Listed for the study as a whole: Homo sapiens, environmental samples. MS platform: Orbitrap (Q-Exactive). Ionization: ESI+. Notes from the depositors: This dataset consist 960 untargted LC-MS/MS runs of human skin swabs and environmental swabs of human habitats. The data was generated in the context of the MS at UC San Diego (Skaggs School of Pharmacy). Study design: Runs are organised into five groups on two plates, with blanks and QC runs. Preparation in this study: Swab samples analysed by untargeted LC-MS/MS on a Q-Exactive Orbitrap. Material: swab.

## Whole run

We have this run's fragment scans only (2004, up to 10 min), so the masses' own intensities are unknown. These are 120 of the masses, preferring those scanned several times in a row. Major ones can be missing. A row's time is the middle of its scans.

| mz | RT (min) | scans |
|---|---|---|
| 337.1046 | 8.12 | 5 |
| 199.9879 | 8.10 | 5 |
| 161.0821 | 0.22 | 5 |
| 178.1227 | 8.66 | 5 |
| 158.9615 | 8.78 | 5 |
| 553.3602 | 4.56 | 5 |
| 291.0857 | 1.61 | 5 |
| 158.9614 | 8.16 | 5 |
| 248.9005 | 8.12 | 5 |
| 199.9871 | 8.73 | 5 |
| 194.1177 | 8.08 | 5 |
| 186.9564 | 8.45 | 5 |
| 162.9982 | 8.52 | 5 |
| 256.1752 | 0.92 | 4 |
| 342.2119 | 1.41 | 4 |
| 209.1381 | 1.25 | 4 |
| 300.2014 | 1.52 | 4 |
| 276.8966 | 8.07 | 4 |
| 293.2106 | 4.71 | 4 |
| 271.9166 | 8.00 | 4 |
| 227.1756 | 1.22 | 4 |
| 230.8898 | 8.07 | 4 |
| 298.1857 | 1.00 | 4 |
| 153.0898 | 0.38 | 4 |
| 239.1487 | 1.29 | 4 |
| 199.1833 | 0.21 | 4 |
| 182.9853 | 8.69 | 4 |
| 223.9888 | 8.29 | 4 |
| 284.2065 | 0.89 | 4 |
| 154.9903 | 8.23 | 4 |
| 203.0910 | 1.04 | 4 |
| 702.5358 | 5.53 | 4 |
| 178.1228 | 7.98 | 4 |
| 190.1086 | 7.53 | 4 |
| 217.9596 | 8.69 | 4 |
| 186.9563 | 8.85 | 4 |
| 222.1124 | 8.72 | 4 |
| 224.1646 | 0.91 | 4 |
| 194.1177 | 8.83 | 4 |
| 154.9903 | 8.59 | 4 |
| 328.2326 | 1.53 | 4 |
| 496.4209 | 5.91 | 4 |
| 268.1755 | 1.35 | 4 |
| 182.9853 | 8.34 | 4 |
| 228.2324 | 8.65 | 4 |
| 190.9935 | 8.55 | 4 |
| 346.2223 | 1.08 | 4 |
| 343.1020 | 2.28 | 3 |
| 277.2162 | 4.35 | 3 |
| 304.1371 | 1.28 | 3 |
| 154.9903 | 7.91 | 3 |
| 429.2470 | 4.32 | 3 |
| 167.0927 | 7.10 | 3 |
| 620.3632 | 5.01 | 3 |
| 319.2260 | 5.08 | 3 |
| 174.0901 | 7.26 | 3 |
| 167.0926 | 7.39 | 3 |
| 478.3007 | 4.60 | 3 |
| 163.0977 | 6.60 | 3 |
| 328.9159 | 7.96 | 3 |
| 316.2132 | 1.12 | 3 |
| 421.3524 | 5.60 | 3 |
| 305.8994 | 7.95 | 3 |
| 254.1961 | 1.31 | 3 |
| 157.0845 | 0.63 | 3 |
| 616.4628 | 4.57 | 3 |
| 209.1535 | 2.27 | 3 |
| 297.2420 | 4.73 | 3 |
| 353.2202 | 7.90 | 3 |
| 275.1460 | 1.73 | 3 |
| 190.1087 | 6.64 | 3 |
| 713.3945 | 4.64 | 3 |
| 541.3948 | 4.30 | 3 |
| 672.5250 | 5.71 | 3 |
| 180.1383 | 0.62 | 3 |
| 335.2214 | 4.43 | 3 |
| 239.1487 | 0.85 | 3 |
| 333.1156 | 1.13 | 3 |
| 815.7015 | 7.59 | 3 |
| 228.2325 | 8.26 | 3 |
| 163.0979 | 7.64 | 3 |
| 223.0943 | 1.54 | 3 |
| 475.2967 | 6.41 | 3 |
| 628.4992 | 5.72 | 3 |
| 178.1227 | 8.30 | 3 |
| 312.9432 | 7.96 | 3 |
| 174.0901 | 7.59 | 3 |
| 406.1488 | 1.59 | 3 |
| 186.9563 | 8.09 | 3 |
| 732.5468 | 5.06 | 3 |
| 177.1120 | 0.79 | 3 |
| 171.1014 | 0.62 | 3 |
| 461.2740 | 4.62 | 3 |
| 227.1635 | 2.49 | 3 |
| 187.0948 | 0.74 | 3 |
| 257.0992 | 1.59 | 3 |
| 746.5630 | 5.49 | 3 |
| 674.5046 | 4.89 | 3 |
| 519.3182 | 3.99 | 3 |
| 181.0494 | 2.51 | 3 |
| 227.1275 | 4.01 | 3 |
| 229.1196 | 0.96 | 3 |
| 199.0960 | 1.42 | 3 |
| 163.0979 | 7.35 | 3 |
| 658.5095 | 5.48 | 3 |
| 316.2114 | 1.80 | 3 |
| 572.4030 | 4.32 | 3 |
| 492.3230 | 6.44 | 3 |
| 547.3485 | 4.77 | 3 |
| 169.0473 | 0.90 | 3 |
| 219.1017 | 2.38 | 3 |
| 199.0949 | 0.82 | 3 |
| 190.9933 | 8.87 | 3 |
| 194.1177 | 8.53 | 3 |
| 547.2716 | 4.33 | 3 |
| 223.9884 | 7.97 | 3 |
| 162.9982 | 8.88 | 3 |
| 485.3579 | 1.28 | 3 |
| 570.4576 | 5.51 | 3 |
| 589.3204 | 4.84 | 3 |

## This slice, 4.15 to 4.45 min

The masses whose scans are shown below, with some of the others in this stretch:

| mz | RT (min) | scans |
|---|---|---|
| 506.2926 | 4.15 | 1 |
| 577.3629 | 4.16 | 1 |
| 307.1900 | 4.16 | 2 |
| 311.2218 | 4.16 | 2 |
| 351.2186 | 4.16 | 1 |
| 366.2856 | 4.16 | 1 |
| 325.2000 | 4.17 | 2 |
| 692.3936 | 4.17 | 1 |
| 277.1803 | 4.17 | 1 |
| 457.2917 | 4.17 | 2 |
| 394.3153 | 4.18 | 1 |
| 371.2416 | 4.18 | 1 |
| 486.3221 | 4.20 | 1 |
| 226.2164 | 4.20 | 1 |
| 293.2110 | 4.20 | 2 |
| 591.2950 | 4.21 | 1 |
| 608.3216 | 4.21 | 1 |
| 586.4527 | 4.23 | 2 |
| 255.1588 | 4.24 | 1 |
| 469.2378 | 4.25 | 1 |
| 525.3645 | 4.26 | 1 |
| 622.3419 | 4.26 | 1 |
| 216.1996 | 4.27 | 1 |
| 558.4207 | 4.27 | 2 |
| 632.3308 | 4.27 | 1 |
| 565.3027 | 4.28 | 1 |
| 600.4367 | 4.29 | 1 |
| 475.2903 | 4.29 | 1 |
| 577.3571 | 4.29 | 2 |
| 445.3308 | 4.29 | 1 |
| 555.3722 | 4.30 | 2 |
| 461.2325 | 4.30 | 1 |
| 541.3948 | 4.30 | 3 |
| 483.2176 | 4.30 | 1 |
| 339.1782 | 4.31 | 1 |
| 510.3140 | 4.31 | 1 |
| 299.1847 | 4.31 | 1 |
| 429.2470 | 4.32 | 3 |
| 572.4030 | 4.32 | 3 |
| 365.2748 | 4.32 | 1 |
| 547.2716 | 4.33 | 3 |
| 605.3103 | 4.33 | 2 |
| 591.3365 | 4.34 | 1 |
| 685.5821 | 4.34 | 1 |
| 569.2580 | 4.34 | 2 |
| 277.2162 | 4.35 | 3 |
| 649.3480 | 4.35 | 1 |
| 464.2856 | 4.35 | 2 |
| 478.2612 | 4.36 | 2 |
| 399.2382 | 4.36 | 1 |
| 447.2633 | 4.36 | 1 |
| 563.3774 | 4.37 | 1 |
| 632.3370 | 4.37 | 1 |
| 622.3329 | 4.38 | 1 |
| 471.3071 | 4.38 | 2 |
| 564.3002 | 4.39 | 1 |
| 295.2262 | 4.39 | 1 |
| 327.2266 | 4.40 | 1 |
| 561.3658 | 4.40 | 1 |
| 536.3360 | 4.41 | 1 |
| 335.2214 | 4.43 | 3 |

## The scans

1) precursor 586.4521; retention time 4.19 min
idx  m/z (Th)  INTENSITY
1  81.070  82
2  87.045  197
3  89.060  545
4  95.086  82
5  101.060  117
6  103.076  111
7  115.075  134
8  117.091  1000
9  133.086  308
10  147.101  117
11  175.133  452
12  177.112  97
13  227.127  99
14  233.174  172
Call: C29H64NO10+; most likely C29H60O10 as [M+NH4]+. No structure assigned. Estimated probability 0.81. Likely class: Organooxygen compounds. This scan alone may not settle the call.
Candidates for C29H60O10 [M+NH4]+, with the chance of each: 0.28 CCOCC(C)OCC(C)OCC(C)OCC(C)OCC(C)OCC(C)OCC(C)OCC(C)OCC(C)O | 0.22 CCOC(C)COC(C)COC(C)COC(C)COC(C)COC(C)COC(C)COC(C)COC(C)CO | 0.50 something else

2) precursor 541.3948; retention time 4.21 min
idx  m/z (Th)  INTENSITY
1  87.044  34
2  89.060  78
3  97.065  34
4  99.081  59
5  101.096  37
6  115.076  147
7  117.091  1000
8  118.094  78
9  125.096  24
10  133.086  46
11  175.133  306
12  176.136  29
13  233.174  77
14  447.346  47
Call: Tentatively PPG (9), CC(O)COC(C)COC(C)COC(C)COC(C)COC(C)COC(C)COC(C)COC(C)CO (C27H56O10, [M+H]+). Estimated probability 0.66. Likely class: Organooxygen compounds.
Candidates for C27H56O10 [M+H]+, with the chance of each: 0.66 PPG (9), CC(O)COC(C)COC(C)COC(C)COC(C)COC(C)COC(C)COC(C)COC(C)CO | 0.34 something else

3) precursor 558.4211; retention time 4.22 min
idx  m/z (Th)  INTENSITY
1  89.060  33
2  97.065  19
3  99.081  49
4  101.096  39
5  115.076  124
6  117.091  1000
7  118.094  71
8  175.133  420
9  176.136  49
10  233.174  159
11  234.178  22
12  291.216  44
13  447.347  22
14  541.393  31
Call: Appears at about the same time as scan 2, and the two masses fit one molecule, C27H56O10, as [M+H]+ there and [M+NH4]+ here. Tentatively PPG (9), CC(O)COC(C)COC(C)COC(C)COC(C)COC(C)COC(C)COC(C)COC(C)CO (C27H56O10, [M+NH4]+). Estimated probability 0.67. Likely class: Organooxygen compounds.
Candidates for C27H56O10 [M+NH4]+, with the chance of each: 0.67 PPG (9), CC(O)COC(C)COC(C)COC(C)COC(C)COC(C)COC(C)COC(C)COC(C)CO | 0.33 something else

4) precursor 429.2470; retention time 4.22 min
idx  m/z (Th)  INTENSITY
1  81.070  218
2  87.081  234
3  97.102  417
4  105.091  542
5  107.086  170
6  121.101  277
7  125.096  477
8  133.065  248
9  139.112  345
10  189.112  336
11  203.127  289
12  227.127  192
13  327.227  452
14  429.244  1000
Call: Low-mass fragments fit 121.101 C9H13+, 105.091 C5H13O2+, 97.102 C7H13+, 87.081 C5H11O+, 81.070 C6H9+. No confident formula. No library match.

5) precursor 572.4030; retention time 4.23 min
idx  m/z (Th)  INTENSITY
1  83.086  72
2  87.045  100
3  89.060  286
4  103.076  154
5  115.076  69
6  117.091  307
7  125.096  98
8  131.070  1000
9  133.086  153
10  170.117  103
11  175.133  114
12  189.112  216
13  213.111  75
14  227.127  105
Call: Best ion formula, uncertain: C27H58NO11+. This scan alone may not settle the call. Estimated probability 0.53.
Candidates for C27H54O11 [M+NH4]+, with the chance of each: 0.09 CC(O)COC(C)COC(C)COC(C)COC(C)COC(C)COC(C)COC(C)COC(C)C(=O)O (in silico) | 0.03 CC(O)COC(C)COC(C)COC(C)C(=O)OC(C)COC(C)COC(C)COC(C)COC(C)CO | 0.88 something else

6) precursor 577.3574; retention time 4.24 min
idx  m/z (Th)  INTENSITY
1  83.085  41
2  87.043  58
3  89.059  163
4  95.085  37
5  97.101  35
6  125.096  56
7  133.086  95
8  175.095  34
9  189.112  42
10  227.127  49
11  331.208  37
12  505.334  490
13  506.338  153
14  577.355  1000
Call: Low-mass fragments fit 97.101 C7H13+, 95.085 C7H11+, 89.059 C4H9O2+, 87.043 C4H7O2+, 83.085 C6H11+. No confident formula. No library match.

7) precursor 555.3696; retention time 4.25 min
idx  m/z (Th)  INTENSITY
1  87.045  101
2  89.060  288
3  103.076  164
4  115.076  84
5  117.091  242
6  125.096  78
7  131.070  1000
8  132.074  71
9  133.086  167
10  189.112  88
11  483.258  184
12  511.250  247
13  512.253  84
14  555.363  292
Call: Low-mass fragments fit 115.076 C6H11O2+, 103.076 C5H11O2+, 89.060 C4H9O2+, 87.045 C4H7O2+. No confident formula. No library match.

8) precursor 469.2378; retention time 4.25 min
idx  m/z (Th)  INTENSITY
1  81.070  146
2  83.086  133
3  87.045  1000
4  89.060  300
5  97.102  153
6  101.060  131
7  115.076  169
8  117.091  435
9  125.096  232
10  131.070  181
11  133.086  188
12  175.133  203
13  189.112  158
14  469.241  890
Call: Best ion formula, uncertain: C22H38NaO9+.

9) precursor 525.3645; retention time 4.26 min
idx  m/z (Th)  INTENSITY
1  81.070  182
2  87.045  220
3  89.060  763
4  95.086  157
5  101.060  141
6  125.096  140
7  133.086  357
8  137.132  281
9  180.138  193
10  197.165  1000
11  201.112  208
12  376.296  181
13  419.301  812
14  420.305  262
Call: Low-mass fragments fit 137.132 C10H17+, 95.086 C7H11+, 89.060 C4H9O2+, 87.045 C4H7O2+, 81.070 C6H9+. Formula candidates: C27H49N4O6+ 0.14. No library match.

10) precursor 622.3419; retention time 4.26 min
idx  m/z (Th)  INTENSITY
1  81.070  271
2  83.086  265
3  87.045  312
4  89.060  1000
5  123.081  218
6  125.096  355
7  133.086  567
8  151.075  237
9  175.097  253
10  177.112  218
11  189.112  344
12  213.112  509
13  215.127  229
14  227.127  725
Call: Low-mass fragments fit 89.060 C4H9O2+, 87.045 C4H7O2+, 83.086 C6H11+, 81.070 C6H9+. No confident formula. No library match.

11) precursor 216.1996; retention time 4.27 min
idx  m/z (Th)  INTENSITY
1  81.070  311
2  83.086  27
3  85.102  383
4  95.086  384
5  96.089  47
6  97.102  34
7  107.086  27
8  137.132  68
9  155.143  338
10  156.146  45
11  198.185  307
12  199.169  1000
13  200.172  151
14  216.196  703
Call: No confident formula. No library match.

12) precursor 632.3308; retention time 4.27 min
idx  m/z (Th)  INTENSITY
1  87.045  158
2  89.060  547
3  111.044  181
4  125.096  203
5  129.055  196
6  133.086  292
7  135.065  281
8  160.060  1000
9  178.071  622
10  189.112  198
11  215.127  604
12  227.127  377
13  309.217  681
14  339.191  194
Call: Low-mass fragments fit 111.044 C6H7O2+, 89.060 C4H9O2+, 87.045 C4H7O2+. No confident formula. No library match.

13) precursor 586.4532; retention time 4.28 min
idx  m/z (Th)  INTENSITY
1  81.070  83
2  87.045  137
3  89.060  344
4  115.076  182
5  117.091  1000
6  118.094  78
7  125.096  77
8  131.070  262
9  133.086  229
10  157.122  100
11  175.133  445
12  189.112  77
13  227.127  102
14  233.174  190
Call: C29H64NO10+; most likely C29H60O10 as [M+NH4]+. No structure assigned. Estimated probability 0.80. Likely class: Organooxygen compounds. This scan alone may not settle the call.
Candidates for C29H60O10 [M+NH4]+, with the chance of each: 0.28 CCOCC(C)OCC(C)OCC(C)OCC(C)OCC(C)OCC(C)OCC(C)OCC(C)OCC(C)O | 0.22 CCOC(C)COC(C)COC(C)COC(C)COC(C)COC(C)COC(C)COC(C)COC(C)CO | 0.50 something else

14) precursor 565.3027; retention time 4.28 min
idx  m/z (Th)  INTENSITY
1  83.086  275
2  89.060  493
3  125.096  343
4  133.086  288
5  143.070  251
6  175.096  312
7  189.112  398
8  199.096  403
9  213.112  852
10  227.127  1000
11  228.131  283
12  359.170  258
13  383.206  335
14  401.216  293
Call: Low-mass fragments fit 89.060 C4H9O2+, 83.086 C6H11+. Formula candidates: C30H45O10+ 0.16. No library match.

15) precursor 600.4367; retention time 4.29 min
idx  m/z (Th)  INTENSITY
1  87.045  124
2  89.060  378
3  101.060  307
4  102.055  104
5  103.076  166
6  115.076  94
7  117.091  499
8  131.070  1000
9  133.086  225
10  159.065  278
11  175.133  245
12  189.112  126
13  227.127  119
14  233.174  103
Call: Low-mass fragments fit 117.091 C6H13O2+, 103.076 C5H11O2+, 101.060 C5H9O2+, 89.060 C4H9O2+, 87.045 C4H7O2+. No confident formula. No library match.

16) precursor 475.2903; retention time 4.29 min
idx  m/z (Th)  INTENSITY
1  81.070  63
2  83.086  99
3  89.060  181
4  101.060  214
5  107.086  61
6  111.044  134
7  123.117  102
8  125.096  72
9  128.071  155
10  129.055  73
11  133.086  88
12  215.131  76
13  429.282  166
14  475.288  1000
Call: Best ion formula, uncertain: C28H43O4S+. This scan alone may not settle the call. Estimated probability 0.73.

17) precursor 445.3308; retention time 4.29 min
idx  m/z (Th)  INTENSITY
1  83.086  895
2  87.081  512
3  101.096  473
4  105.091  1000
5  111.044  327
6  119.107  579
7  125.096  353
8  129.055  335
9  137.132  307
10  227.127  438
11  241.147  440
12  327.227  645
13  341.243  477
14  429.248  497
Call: Low-mass fragments fit 119.107 C6H15O2+, 105.091 C5H13O2+, 101.096 C6H13O+, 87.081 C5H11O+, 83.086 C6H11+. No confident formula. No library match.

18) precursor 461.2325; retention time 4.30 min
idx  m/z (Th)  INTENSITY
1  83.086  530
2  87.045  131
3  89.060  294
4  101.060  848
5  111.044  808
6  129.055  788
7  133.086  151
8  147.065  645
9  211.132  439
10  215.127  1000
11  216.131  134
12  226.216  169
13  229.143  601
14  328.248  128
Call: Low-mass fragments fit 111.044 C6H7O2+, 101.060 C5H9O2+, 89.060 C4H9O2+, 87.045 C4H7O2+, 83.086 C6H11+. No confident formula. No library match.

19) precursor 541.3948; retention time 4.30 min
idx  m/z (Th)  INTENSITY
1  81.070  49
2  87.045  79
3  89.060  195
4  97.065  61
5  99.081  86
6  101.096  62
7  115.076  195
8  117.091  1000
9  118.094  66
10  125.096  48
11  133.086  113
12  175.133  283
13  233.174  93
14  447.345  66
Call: [M+H]+ of C27H56O10; a weak lead is PPG (9), CC(O)COC(C)COC(C)COC(C)COC(C)COC(C)COC(C)COC(C)COC(C)CO or something close to it. Estimated probability 0.66.
Candidates for C27H56O10 [M+H]+, with the chance of each: 0.33 PPG (9), CC(O)COC(C)COC(C)COC(C)COC(C)COC(C)COC(C)COC(C)COC(C)CO | 0.67 something else

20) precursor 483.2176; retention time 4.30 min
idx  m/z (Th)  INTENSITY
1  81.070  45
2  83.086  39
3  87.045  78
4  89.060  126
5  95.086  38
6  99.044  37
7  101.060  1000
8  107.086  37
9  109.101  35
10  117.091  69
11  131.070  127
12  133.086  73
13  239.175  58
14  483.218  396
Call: Low-mass fragments fit 101.060 C5H9O2+, 89.060 C4H9O2+, 87.045 C4H7O2+. Formula candidates: C19H35N2O12+ 0.61. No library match.

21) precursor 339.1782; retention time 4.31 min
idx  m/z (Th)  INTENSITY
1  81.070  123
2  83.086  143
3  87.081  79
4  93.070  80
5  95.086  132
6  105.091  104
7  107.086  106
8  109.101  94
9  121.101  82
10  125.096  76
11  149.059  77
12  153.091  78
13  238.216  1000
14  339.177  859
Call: Low-mass fragments fit 107.086 C8H11+, 105.091 C5H13O2+, 95.086 C7H11+, 83.086 C6H11+, 81.070 C6H9+. No confident formula. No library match.

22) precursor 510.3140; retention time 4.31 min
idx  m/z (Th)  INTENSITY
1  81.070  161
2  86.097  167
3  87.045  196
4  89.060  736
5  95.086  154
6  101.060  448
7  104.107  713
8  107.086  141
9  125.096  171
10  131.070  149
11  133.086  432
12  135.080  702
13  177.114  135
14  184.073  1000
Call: Low-mass fragments fit 104.107 C5H14NO+, 101.060 C5H9O2+, 89.060 C4H9O2+, 87.045 C4H7O2+, 86.097 C5H12N+. No confident formula. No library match.

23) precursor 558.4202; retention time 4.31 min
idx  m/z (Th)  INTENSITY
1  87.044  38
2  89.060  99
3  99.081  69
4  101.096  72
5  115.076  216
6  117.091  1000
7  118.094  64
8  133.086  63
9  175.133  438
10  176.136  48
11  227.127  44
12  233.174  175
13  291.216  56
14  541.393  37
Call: Appears at about the same time as scan 2, and together they fit one molecule, C27H56O10, as [M+H]+ there and [M+NH4]+ here. Tentatively PPG (9), CC(O)COC(C)COC(C)COC(C)COC(C)COC(C)COC(C)COC(C)COC(C)CO (C27H56O10, [M+NH4]+). Estimated probability 0.65. Likely class: Organooxygen compounds.
Candidates for C27H56O10 [M+NH4]+, with the chance of each: 0.65 PPG (9), CC(O)COC(C)COC(C)COC(C)COC(C)COC(C)COC(C)COC(C)COC(C)CO | 0.35 something else

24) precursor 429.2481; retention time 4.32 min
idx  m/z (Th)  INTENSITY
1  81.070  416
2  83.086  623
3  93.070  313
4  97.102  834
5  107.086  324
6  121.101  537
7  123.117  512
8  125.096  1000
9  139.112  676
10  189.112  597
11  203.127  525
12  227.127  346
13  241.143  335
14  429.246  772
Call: Low-mass fragments fit 123.117 C9H15+, 121.101 C9H13+, 97.102 C7H13+, 83.086 C6H11+, 81.070 C6H9+. Formula candidates: C22H37O8+ 0.86; C23H33N4O4+ 0.14. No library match.

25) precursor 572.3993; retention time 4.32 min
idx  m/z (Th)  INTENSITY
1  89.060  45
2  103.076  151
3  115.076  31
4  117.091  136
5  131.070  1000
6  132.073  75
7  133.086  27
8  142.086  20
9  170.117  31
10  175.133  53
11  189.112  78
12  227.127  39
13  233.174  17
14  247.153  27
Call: C27H58NO11+; most likely C27H54O11 as [M+NH4]+. No structure assigned. Estimated probability 0.97. Likely class: Organooxygen compounds.
Candidates for C27H54O11 [M+NH4]+, with the chance of each: 0.21 CC(O)COC(C)COC(C)COC(C)COC(C)COC(C)COC(C)COC(C)COC(C)C(=O)O (in silico) | 0.06 CC(O)COC(C)COC(C)COC(C)C(=O)OC(C)COC(C)COC(C)COC(C)COC(C)CO | 0.04 CC(O)COC(C)COC(C)COC(C)COC(C)COC(C)COC(C)COC(C)COCCC(=O)O | 0.69 something else

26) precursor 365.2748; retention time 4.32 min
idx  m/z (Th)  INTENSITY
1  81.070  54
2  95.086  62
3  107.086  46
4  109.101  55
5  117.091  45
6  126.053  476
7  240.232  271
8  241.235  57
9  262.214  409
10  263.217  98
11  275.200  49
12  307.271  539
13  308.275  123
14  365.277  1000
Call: Likely Lauramidopropyl betaine, CCCCCCCCCCCC(=O)NCCC[N+](C)(C)CC(=O)[O-] or a close isomer (C19H38N2O3, [M+Na]+). Estimated probability 0.82.

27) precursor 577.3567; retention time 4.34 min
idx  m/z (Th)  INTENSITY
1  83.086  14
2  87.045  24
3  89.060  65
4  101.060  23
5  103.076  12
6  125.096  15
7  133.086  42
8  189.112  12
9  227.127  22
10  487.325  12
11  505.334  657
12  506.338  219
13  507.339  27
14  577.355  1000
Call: Appears at about the same time as scan 25, and together they fit one molecule, C27H54O11, as [M+NH4]+ there and [M+Na]+ here. So this ion is probably C27H54NaO11+.

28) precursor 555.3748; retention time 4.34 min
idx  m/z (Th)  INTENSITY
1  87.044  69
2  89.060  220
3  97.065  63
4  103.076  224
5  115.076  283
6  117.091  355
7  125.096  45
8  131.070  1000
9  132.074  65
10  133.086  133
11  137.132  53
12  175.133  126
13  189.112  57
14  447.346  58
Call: C27H55O11+; most likely C27H54O11 as [M+H]+. No structure assigned. Estimated probability 0.80.
Candidates for C27H54O11 [M+H]+, with the chance of each: 0.14 CC(O)COC(C)COC(C)COC(C)COC(C)COC(C)COC(C)COC(C)COC(C)C(=O)O (in silico) | 0.08 CC(O)COC(C)COC(C)COC(C)C(=O)OC(C)COC(C)COC(C)COC(C)COC(C)CO | 0.07 CC(O)COC(C)COC(C)COC(C)COC(C)COC(C)COC(C)COC(C)COCCC(=O)O | 0.71 something else

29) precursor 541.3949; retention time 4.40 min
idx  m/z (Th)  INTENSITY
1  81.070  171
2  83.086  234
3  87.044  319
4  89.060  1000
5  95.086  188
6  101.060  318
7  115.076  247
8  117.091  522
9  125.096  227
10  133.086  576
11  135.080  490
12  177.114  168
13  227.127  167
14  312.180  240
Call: [M+H]+ of C27H56O10; a weak lead is PPG (9), CC(O)COC(C)COC(C)COC(C)COC(C)COC(C)COC(C)COC(C)COC(C)CO or something close to it. Estimated probability 0.62.
Candidates for C27H56O10 [M+H]+, with the chance of each: 0.31 PPG (9), CC(O)COC(C)COC(C)COC(C)COC(C)COC(C)COC(C)COC(C)COC(C)CO | 0.69 something else

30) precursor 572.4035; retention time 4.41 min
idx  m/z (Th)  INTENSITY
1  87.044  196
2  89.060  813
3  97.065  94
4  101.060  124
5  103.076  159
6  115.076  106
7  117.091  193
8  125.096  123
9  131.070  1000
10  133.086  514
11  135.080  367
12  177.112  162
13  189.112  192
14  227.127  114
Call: Best ion formula, uncertain: C27H58NO11+. This scan alone may not settle the call. Estimated probability 0.71.
Candidates for C27H54O11 [M+NH4]+, with the chance of each: 0.13 CC(O)COC(C)COC(C)COC(C)COC(C)COC(C)COC(C)COC(C)COC(C)C(=O)O (in silico) | 0.04 CC(O)COC(C)COC(C)COC(C)C(=O)OC(C)COC(C)COC(C)COC(C)COC(C)CO | 0.83 something else

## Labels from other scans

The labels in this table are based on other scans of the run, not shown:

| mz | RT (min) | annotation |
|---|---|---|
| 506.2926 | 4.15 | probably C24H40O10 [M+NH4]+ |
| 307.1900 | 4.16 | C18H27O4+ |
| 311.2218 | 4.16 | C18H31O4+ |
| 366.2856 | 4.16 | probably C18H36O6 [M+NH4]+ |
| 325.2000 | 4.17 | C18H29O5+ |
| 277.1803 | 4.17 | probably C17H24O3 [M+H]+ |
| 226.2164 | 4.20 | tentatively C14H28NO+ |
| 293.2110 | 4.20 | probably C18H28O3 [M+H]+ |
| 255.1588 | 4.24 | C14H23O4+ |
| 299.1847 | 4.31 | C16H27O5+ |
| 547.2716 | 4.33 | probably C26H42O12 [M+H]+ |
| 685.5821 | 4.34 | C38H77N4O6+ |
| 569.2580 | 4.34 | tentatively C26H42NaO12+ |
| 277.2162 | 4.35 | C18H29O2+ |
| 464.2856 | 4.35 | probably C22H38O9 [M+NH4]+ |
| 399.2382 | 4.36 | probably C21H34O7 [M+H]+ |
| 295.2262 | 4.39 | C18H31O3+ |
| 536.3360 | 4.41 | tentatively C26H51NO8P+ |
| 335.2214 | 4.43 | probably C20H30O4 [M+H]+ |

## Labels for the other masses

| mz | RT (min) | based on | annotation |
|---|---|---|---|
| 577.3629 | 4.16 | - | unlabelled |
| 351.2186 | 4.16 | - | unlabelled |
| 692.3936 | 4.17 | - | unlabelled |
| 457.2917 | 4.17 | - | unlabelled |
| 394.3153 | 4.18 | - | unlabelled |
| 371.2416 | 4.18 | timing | probably [M+Na]+ of the molecule that gives 366.2856 (C18H36O6) |
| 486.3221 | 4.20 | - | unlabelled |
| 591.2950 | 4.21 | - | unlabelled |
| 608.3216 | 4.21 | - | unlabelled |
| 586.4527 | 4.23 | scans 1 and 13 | probably C29H60O10 [M+NH4]+ |
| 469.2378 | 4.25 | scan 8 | tentatively C22H38NaO9+ |
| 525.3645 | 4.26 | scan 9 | unlabelled |
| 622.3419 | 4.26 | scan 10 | unlabelled |
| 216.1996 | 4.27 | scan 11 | unlabelled |
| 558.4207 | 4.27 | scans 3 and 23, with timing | probably [M+NH4]+ of the molecule that gives 541.3948 (tentatively PPG (9)), usually a lab contaminant |
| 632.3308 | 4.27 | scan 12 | unlabelled |
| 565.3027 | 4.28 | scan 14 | unlabelled |
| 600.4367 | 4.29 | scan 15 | unlabelled |
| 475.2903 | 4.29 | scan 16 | tentatively C28H43O4S+ |
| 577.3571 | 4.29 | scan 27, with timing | probably [M+Na]+ of the molecule that gives 572.4030 (C27H54O11) |
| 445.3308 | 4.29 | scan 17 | unlabelled |
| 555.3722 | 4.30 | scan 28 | probably C27H54O11 [M+H]+ |
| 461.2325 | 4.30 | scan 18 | unlabelled |
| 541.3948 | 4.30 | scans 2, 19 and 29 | tentatively PPG (9), C27H56O10 [M+H]+, usually a lab contaminant |
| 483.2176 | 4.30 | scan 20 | unlabelled |
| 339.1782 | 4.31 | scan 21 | unlabelled |
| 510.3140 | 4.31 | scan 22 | unlabelled |
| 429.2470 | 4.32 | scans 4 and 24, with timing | probably [M+H-H2O]+ of the molecule that gives 464.2856 (C22H38O9) |
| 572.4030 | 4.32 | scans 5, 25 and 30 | probably C27H54O11 [M+NH4]+ |
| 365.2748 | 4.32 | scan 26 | likely Lauramidopropyl betaine or an isomer, C19H38N2O3 [M+Na]+, usually a lab contaminant |
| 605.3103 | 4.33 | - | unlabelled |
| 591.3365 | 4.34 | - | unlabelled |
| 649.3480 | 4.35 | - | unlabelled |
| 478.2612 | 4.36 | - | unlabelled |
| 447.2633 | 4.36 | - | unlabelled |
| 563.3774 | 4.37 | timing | probably [M+Na]+ of the molecule that gives 541.3948 (tentatively PPG (9)), usually a lab contaminant |
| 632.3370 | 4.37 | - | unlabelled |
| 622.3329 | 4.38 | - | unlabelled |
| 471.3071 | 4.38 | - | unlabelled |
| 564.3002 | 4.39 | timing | probably [M+NH4]+ of the molecule that gives 547.2716 (C26H42O12) |
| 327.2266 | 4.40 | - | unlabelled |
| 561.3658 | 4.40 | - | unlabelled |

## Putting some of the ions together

- At 4.16 min, 2 masses probably come from one molecule, C18H36O6: 366.2856 [M+NH4]+ and 371.2416 [M+Na]+.
- At 4.30 min, 3 masses probably come from one molecule, tentatively PPG (9) (C27H56O10), usually a lab contaminant: 541.3948 [M+H]+, 563.3774 [M+Na]+ and 558.4207 [M+NH4]+.
- At 4.32 min, 2 masses probably come from one molecule, C27H54O11: 572.4030 [M+NH4]+ and 577.3571 [M+Na]+.
- At 4.33 min, 2 masses probably come from one molecule, C26H42O12: 547.2716 [M+H]+ and 564.3002 [M+NH4]+.
- At 4.35 min, 2 masses probably come from one molecule, C22H38O9: 464.2856 [M+NH4]+ and 429.2470 [M+H-H2O]+.